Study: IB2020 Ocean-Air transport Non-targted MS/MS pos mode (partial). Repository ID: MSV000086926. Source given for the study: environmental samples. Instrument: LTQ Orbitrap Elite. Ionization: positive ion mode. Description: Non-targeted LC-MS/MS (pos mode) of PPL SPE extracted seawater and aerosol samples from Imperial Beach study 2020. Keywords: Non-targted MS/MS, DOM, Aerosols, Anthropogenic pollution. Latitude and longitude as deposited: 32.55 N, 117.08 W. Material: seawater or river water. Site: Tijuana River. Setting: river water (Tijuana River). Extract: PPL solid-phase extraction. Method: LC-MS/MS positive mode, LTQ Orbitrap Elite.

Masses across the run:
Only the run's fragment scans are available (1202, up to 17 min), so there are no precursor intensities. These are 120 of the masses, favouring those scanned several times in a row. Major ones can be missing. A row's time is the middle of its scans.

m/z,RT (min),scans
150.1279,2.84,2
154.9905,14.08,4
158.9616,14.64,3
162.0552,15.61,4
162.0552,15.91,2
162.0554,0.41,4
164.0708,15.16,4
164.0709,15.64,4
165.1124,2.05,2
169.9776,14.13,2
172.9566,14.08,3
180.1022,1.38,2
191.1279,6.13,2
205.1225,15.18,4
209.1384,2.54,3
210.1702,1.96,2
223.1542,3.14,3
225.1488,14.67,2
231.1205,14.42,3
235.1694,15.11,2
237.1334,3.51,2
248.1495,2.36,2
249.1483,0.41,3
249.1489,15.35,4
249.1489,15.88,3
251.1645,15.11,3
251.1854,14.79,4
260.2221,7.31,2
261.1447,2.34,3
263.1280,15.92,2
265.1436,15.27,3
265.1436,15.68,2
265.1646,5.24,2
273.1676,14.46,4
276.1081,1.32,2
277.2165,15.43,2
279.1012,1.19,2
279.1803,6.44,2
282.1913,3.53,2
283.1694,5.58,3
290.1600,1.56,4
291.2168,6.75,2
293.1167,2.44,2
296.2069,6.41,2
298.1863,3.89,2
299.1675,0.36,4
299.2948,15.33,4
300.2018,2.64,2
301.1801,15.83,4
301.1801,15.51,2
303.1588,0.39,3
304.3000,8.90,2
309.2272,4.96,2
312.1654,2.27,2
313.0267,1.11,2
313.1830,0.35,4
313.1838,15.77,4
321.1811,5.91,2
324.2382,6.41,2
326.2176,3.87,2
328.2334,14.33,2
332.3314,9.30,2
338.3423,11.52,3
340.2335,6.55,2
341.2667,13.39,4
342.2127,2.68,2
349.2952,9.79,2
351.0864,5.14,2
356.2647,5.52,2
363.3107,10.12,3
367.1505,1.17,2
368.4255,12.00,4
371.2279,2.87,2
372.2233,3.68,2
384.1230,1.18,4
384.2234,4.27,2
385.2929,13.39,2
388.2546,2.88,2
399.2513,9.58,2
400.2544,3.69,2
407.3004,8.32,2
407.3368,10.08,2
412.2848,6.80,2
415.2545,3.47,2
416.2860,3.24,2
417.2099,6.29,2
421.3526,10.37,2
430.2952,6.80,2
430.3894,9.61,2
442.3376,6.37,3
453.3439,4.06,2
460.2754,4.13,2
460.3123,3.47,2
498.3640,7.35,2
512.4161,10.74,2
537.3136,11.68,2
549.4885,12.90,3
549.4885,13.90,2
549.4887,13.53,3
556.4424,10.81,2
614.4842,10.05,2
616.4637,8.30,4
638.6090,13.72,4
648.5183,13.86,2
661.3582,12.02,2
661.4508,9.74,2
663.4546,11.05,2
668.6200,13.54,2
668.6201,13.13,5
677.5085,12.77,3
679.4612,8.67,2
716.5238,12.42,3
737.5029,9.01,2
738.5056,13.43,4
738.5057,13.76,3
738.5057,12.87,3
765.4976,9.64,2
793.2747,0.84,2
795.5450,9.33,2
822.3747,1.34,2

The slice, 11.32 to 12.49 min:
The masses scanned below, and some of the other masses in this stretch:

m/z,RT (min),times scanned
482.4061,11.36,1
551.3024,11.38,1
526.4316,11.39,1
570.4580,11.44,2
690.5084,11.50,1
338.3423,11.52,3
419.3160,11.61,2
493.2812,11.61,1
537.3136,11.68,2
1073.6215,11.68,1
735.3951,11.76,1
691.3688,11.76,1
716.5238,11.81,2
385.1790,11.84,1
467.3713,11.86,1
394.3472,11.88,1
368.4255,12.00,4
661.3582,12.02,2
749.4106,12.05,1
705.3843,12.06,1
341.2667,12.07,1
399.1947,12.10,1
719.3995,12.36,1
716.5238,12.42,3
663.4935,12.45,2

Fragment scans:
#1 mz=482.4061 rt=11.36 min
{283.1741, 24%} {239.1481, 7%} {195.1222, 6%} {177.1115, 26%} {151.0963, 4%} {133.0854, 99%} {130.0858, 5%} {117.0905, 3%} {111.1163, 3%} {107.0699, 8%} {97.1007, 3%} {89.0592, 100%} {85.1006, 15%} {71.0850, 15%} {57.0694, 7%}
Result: Ion C25H56NO7+, likely [M+NH4]+ of C25H52O7; structure open.
Possible structures for C25H52O7 [M+NH4]+ (probability):
0.27 CCCCCCCCCCCCCOCCOCCOCCOCCOCCOCCO
0.08 CCCCCCCCCCCC(C)OCCOCCOCCOCCOCCOCCO (in silico)
0.65 not listed
Assigned peaks:
m/z 283.1741 C12H27O7+
m/z 239.1481 C10H23O6+
m/z 195.1222 C8H19O5+
m/z 151.0963 C6H15O4+
m/z 107.0699 C4H11O3+
m/z 85.1006 C6H13+
m/z 71.0850 C5H11+
m/z 57.0694 C4H9+

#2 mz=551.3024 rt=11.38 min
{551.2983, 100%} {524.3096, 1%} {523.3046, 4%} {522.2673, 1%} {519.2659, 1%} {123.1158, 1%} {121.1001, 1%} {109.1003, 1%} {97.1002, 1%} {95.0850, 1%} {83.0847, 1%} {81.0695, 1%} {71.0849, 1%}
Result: Neutral losses: CO to 523.3046. Fragments with one fitting formula: 123.1158 C9H15+, 109.1003 C8H13+, 95.0850 C7H11+, 81.0695 C6H9+, 71.0849 C5H11+. Formula candidates: C34H39N4O3+, score 0.10; C33H43O7+, score 0.09. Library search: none.

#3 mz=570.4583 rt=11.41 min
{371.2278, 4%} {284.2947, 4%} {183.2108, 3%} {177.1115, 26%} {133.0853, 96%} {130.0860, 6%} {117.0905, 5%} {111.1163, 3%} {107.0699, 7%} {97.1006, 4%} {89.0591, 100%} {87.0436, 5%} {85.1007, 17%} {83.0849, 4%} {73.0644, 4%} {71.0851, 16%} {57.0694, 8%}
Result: Ion formula C29H64NO9+; adduct and structure open.
Assigned peaks:
m/z 177.1115 C8H17O4+
m/z 133.0853 C6H13O3+
m/z 117.0905 C6H13O2+
m/z 107.0699 C4H11O3+
m/z 89.0591 C4H9O2+
m/z 87.0436 C4H7O2+
m/z 85.1007 C6H13+
m/z 71.0851 C5H11+
m/z 57.0694 C4H9+

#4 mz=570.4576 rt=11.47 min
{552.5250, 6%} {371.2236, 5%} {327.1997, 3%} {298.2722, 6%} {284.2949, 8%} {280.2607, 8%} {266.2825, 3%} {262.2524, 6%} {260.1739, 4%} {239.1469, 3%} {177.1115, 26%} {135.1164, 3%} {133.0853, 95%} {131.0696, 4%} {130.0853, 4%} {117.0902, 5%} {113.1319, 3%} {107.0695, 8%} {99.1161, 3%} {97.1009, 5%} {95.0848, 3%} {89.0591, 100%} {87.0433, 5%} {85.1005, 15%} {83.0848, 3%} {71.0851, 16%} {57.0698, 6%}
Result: [M+NH4]+ of C29H60O9; a weak lead is CCCCCCCCCCCCCOCCOCCOCCOCCOCCOCCOCCOCCO or something close to it.
Possible structures for C29H60O9 [M+NH4]+ (probability):
0.26 CCCCCCCCCCCCCOCCOCCOCCOCCOCCOCCOCCOCCO
0.10 CC(C)CCCCCCCCCCOCCOCCOCCOCCOCCOCCOCCOCCO
0.64 not listed
Assigned peaks:
m/z 298.2722 C18H36NO2+
m/z 262.2524 C18H32N+
m/z 177.1115 C8H17O4+
m/z 133.0853 C6H13O3+
m/z 117.0902 C6H13O2+
m/z 107.0695 C4H11O3+
m/z 97.1009 C7H13+
m/z 89.0591 C4H9O2+
m/z 87.0433 C4H7O2+
m/z 85.1005 C6H13+
m/z 71.0851 C5H11+
m/z 57.0698 C4H9+

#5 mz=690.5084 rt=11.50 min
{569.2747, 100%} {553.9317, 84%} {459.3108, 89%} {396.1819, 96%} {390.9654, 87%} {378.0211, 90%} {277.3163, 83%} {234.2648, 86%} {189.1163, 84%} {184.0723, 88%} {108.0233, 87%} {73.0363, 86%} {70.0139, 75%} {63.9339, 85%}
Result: Level 3: PC 29:1 | C37H72NO8P | [M+H]+.
Assigned peaks:
m/z 184.0723 C5H15NO4P+

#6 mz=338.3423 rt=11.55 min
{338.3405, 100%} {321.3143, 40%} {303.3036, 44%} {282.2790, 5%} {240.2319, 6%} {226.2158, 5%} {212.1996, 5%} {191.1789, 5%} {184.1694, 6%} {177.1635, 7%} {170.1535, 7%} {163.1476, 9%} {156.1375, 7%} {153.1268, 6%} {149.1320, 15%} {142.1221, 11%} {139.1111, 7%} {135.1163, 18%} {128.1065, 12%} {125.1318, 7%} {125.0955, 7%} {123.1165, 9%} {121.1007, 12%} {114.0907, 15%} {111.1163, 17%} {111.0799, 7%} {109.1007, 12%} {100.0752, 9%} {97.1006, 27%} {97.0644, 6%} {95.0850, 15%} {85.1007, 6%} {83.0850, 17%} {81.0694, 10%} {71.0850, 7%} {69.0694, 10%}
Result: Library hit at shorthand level: FA 22:1 amide | C22H43NO | [M+H]+.
Assigned peaks:
m/z 338.3405 precursor
m/z 321.3143 C22H41O+
m/z 303.3036 C22H39+
m/z 226.2158 C14H28NO+
m/z 212.1996 C13H26NO+
m/z 184.1694 C11H22NO+
m/z 177.1635 C13H21+
m/z 170.1535 C10H20NO+
m/z 163.1476 C12H19+
m/z 156.1375 C9H18NO+
m/z 153.1268 C10H17O+
m/z 149.1320 C11H17+
m/z 142.1221 C8H16NO+
m/z 139.1111 C9H15O+
m/z 135.1163 C10H15+
m/z 128.1065 C7H14NO+
m/z 125.1318 C9H17+
m/z 125.0955 C8H13O+
m/z 123.1165 C9H15+
m/z 121.1007 C9H13+
m/z 114.0907 C6H12NO+
m/z 111.1163 C8H15+
m/z 111.0799 C7H11O+
m/z 109.1007 C8H13+
m/z 100.0752 C5H10NO+
m/z 97.1006 C7H13+
m/z 97.0644 C6H9O+
m/z 95.0850 C7H11+
m/z 85.1007 C6H13+
m/z 83.0850 C6H11+
m/z 81.0694 C6H9+
m/z 71.0850 C5H11+
m/z 69.0694 C5H9+

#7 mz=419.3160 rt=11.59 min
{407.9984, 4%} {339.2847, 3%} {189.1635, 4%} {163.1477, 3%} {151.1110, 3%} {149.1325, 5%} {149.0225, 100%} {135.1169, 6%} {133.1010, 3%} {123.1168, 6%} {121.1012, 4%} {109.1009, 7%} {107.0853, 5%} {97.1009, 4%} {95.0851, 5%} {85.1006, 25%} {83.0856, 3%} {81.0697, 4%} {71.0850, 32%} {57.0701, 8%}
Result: Formula candidates: C26H43O4+, score 0.87. Assuming C26H43O4+: peaks explained: 149.1325 C11H17+, 149.0225 C8H5O3+, 135.1169 C10H15+, 123.1168 C9H15+, 121.1012 C9H13+, 109.1009 C8H13+, 107.0853 C8H11+, 95.0851 C7H11+, 85.1006 C6H13+, 81.0697 C6H9+, 71.0850 C5H11+, 57.0701 C4H9+. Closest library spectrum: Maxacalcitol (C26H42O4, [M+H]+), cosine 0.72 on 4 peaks; too weak to name it.

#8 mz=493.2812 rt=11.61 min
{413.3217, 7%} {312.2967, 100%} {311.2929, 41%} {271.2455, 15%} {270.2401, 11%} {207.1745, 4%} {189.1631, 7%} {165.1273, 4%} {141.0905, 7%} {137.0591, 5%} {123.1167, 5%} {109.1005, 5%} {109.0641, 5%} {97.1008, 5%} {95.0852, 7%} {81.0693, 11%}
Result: Ion formula C22H46NaO8S+; adduct and structure open. A better scan would help confirm this.

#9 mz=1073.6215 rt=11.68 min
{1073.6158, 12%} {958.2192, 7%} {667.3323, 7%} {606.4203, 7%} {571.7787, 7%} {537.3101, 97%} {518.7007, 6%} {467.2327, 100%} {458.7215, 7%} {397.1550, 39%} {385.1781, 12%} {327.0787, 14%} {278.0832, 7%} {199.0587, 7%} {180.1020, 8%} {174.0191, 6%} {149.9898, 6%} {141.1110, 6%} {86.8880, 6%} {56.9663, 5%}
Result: Best ion formula, uncertain: C66H91O8P2+. This ion alone may not settle the call.
Assigned peaks:
m/z 1073.6158 precursor
m/z 667.3323 C45H48O3P+
m/z 467.2327 C28H36O4P+
m/z 397.1550 C23H26O4P+
m/z 385.1781 C26H25O3+
m/z 199.0587 C9H11O5+

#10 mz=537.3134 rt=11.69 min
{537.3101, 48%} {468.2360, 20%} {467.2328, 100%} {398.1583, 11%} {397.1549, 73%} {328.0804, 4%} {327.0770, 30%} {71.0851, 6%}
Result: [M+H]+ of C33H45O4P; a weak lead is tris[4-(2-methylbutan-2-yl)phenyl] phosphate, CCC(C)(C)c1ccc(OP(=O)(Oc2ccc(C(C)(C)CC)cc2)Oc2ccc(C(C)(C)CC)cc2)cc1 or something close to it.
Possible structures for C33H45O4P [M+H]+ (probability):
0.42 tris[4-(2-methylbutan-2-yl)phenyl] phosphate, CCC(C)(C)c1ccc(OP(=O)(Oc2ccc(C(C)(C)CC)cc2)Oc2ccc(C(C)(C)CC)cc2)cc1
0.10 tris[2-(2-methylbutan-2-yl)phenyl] phosphate, CCC(C)(C)c1ccccc1OP(=O)(Oc1ccccc1C(C)(C)CC)Oc1ccccc1C(C)(C)CC
0.48 not listed
Assigned peaks:
m/z 537.3101 precursor
m/z 467.2328 C28H36O4P+
m/z 397.1549 C23H26O4P+
m/z 327.0770 C18H16O4P+
m/z 71.0851 C5H11+

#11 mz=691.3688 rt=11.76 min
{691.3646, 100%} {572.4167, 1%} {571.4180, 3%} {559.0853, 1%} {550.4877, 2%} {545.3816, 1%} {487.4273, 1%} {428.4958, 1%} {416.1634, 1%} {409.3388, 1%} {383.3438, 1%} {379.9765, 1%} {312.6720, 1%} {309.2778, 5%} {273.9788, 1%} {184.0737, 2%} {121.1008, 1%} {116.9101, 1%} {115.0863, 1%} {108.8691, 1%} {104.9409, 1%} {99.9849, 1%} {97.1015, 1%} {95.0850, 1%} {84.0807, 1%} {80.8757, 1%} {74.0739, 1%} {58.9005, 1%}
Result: Fragments with one fitting formula: 121.1008 C9H13+, 115.0863 C5H11N2O+, 95.0850 C7H11+, 84.0807 C5H10N+. Possible markers: 84.0807 (lysine or pipecolate immonium). No formula scored well. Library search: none.

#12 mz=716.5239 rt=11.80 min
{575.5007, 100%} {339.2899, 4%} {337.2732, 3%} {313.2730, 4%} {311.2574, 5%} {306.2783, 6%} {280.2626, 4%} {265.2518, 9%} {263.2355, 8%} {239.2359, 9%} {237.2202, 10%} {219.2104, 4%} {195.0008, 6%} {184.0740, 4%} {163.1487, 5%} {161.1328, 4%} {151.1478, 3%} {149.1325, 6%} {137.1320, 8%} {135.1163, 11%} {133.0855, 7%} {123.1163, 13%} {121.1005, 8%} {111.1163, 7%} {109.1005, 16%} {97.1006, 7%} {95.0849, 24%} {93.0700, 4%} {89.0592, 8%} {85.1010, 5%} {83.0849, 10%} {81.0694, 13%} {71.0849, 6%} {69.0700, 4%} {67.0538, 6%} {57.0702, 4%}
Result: phosphatidylethanolamine; PE 34:2; C39H74NO8P; [M+H]+.
Assigned peaks:
m/z 575.5007 C37H67O4+
m/z 313.2730 C19H37O3+
m/z 311.2574 C19H35O3+
m/z 306.2783 C20H36NO+
m/z 265.2518 C18H33O+
m/z 263.2355 C18H31O+
m/z 239.2359 C16H31O+
m/z 237.2202 C16H29O+
m/z 149.1325 C11H17+
m/z 137.1320 C10H17+
m/z 135.1163 C10H15+
m/z 123.1163 C9H15+
m/z 121.1005 C9H13+
m/z 111.1163 C8H15+
m/z 109.1005 C8H13+
m/z 97.1006 C7H13+
m/z 95.0849 C7H11+
m/z 85.1010 C6H13+
m/z 83.0849 C6H11+
m/z 81.0694 C6H9+
m/z 71.0849 C5H11+
m/z 69.0700 C5H9+
m/z 67.0538 C5H7+

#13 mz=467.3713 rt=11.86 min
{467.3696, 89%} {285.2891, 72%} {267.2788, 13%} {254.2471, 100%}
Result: No formula scored well. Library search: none.

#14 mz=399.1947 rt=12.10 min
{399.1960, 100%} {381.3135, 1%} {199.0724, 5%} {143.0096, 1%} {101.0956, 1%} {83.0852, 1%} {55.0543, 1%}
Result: Fragments with one fitting formula: 101.0956 C6H13O+, 83.0852 C6H11+, 55.0543 C4H7+. No formula scored well. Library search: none.

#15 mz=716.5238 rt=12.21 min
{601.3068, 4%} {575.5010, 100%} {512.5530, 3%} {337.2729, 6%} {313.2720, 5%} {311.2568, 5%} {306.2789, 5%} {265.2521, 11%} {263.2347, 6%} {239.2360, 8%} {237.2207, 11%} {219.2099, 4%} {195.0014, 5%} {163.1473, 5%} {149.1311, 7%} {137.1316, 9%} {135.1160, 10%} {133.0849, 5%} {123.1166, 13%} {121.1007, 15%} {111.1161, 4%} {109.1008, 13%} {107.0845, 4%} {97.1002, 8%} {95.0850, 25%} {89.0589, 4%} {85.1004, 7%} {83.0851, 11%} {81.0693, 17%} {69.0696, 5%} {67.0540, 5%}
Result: Fragments are those of a phosphatidylethanolamine. Mass fits PE 34:2, C39H74NO8P, as [M+H]+. Only the total of carbons and double bonds is known.
Assigned peaks:
m/z 575.5010 C37H67O4+
m/z 337.2729 C21H37O3+
m/z 313.2720 C19H37O3+
m/z 311.2568 C19H35O3+
m/z 265.2521 C18H33O+
m/z 239.2360 C16H31O+
m/z 237.2207 C16H29O+
m/z 219.2099 C16H27+
m/z 163.1473 C12H19+
m/z 149.1311 C11H17+
m/z 137.1316 C10H17+
m/z 135.1160 C10H15+
m/z 123.1166 C9H15+
m/z 121.1007 C9H13+
m/z 111.1161 C8H15+
m/z 109.1008 C8H13+
m/z 107.0845 C8H11+
m/z 97.1002 C7H13+
m/z 95.0850 C7H11+
m/z 85.1004 C6H13+
m/z 83.0851 C6H11+
m/z 81.0693 C6H9+
m/z 69.0696 C5H9+
m/z 67.0540 C5H7+

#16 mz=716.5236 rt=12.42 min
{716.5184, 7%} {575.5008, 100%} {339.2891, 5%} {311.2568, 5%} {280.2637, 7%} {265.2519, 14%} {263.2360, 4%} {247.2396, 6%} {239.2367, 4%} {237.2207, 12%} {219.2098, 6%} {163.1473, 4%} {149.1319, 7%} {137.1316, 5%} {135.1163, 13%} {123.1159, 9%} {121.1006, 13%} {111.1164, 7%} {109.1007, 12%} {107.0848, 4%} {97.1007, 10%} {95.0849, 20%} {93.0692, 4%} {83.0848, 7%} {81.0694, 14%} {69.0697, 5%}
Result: Lipid: PE 34:2 (C39H74NO8P, [M+H]+). Sum composition; the individual chains are not resolved.
Assigned peaks:
m/z 716.5184 precursor
m/z 575.5008 C37H67O4+
m/z 311.2568 C19H35O3+
m/z 265.2519 C18H33O+
m/z 237.2207 C16H29O+
m/z 219.2098 C16H27+
m/z 149.1319 C11H17+
m/z 137.1316 C10H17+
m/z 135.1163 C10H15+
m/z 123.1159 C9H15+
m/z 121.1006 C9H13+
m/z 111.1164 C8H15+
m/z 109.1007 C8H13+
m/z 97.1007 C7H13+
m/z 95.0849 C7H11+
m/z 83.0848 C6H11+
m/z 81.0694 C6H9+
m/z 69.0697 C5H9+

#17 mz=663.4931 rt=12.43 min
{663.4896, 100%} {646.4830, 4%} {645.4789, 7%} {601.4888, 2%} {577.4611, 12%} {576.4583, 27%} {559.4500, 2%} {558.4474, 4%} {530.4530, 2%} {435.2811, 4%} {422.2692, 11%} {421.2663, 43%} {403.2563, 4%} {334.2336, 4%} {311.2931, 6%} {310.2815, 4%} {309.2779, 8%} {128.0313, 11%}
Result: Ion C36H68N2NaO7+, likely [M+Na]+ of C36H68N2O7; structure open.
Possible structures for C36H68N2O7 [M+Na]+ (probability):
0.15 CC(C)CCCCCCCCCCCC(=O)OC(CCCCCCCCCCC(C)C)CC(=O)NCC(=O)NC(CO)C(=O)O
0.06 CC(C)CCCCCCCCCCCC(CC(=O)NCC(=O)NC(CO)C(=O)O)OC(=O)CCCCCCCCCCC(C)C (in silico)
0.05 Topostin D (D640), CCCCCCCCCCCCCC(CC(=O)NCC(=O)NC(CO)C(=O)O)OC(=O)CCCCCCCCCCCC(C)C
0.05 NAGlySer 15:0/16:0, CCCCCCCCCCCCCCC(=O)OC(CCCCCCCC)CCCCCCC(=O)NCC(=O)NC(CO)C(=O)O
0.04 CCCCCCCCCCCCCC(=O)OC(CCCCCCCC)CCCCCCCC(=O)NCC(=O)NC(CO)C(=O)O
0.65 not listed
Assigned peaks:
m/z 663.4896 precursor
m/z 645.4789 C36H66N2NaO6+
m/z 558.4474 C33H61NNaO4+
m/z 435.2811 C22H40N2NaO5+
m/z 421.2663 C21H38N2NaO5+
m/z 334.2336 C18H33NNaO3+
m/z 311.2931 C20H39O2+
m/z 309.2779 C20H37O2+
m/z 128.0313 C3H7NNaO3+

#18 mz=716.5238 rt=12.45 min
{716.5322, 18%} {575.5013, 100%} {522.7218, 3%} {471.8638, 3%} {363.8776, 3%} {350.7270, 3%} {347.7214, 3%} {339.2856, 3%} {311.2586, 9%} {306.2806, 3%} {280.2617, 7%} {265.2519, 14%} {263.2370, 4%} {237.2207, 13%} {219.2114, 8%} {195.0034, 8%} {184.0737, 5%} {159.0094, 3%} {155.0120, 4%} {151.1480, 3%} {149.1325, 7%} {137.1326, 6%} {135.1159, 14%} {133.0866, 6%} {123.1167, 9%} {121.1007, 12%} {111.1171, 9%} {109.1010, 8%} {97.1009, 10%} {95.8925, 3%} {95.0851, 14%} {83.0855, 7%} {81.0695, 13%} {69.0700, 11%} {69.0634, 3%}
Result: PE 34:2, C39H74NO8P, [M+H]+; phosphatidylethanolamine by its class-specific fragments.
Assigned peaks:
m/z 575.5013 C37H67O4+
m/z 280.2617 C18H34NO+
m/z 265.2519 C18H33O+
m/z 237.2207 C16H29O+
m/z 149.1325 C11H17+
m/z 137.1326 C10H17+
m/z 135.1159 C10H15+
m/z 123.1167 C9H15+
m/z 121.1007 C9H13+
m/z 111.1171 C8H15+
m/z 109.1010 C8H13+
m/z 97.1009 C7H13+
m/z 95.0851 C7H11+
m/z 83.0855 C6H11+
m/z 81.0695 C6H9+
m/z 69.0700 C5H9+

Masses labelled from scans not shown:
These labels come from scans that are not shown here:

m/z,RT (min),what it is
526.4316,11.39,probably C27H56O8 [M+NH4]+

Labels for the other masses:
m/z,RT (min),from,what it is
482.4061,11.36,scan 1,probably C25H52O7 [M+NH4]+
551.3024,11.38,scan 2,not assigned
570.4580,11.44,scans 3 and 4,"tentatively CCCCCCCCCCCCCOCCOCCOCCOCCOCCOCCOCCOCCO or an isomer, C29H60O9 [M+NH4]+, usually a lab contaminant"
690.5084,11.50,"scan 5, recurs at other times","PC 29:1, C37H72NO8P [M+H]+ (perhaps background, or a peak's tail)"
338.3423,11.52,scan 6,"putatively FA 22:1 amide, C22H43NO [M+H]+, usually a lab contaminant"
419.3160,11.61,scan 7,not assigned
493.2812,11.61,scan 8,probably C22H46NaO8S+
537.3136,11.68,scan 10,"tentatively tris[4-(2-methylbutan-2-yl)phenyl] phosphate or an isomer, C33H45O4P [M+H]+, usually a lab contaminant"
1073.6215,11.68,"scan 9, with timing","probably [2M+H]+ of the molecule that gives 537.3136 (tentatively tris[4-(2-methylbutan-2-yl)phenyl] phosphate or an isomer), usually a lab contaminant"
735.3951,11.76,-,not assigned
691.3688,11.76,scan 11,not assigned
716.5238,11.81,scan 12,"PE 34:2, C39H74NO8P [M+H]+"
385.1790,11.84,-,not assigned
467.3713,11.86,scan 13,not assigned
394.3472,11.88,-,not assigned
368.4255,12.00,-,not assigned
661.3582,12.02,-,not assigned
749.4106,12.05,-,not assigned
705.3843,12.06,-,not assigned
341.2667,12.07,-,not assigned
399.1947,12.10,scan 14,not assigned
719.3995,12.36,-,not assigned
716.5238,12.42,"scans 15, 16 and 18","PE 34:2, C39H74NO8P [M+H]+"
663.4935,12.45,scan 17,probably C36H68N2O7 [M+Na]+

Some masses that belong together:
- At 11.68 min, 2 masses probably come from one molecule, tentatively tris[4-(2-methylbutan-2-yl)phenyl] phosphate or an isomer (C33H45O4P), usually a lab contaminant: 537.3136 [M+H]+ and 1073.6215 [2M+H]+.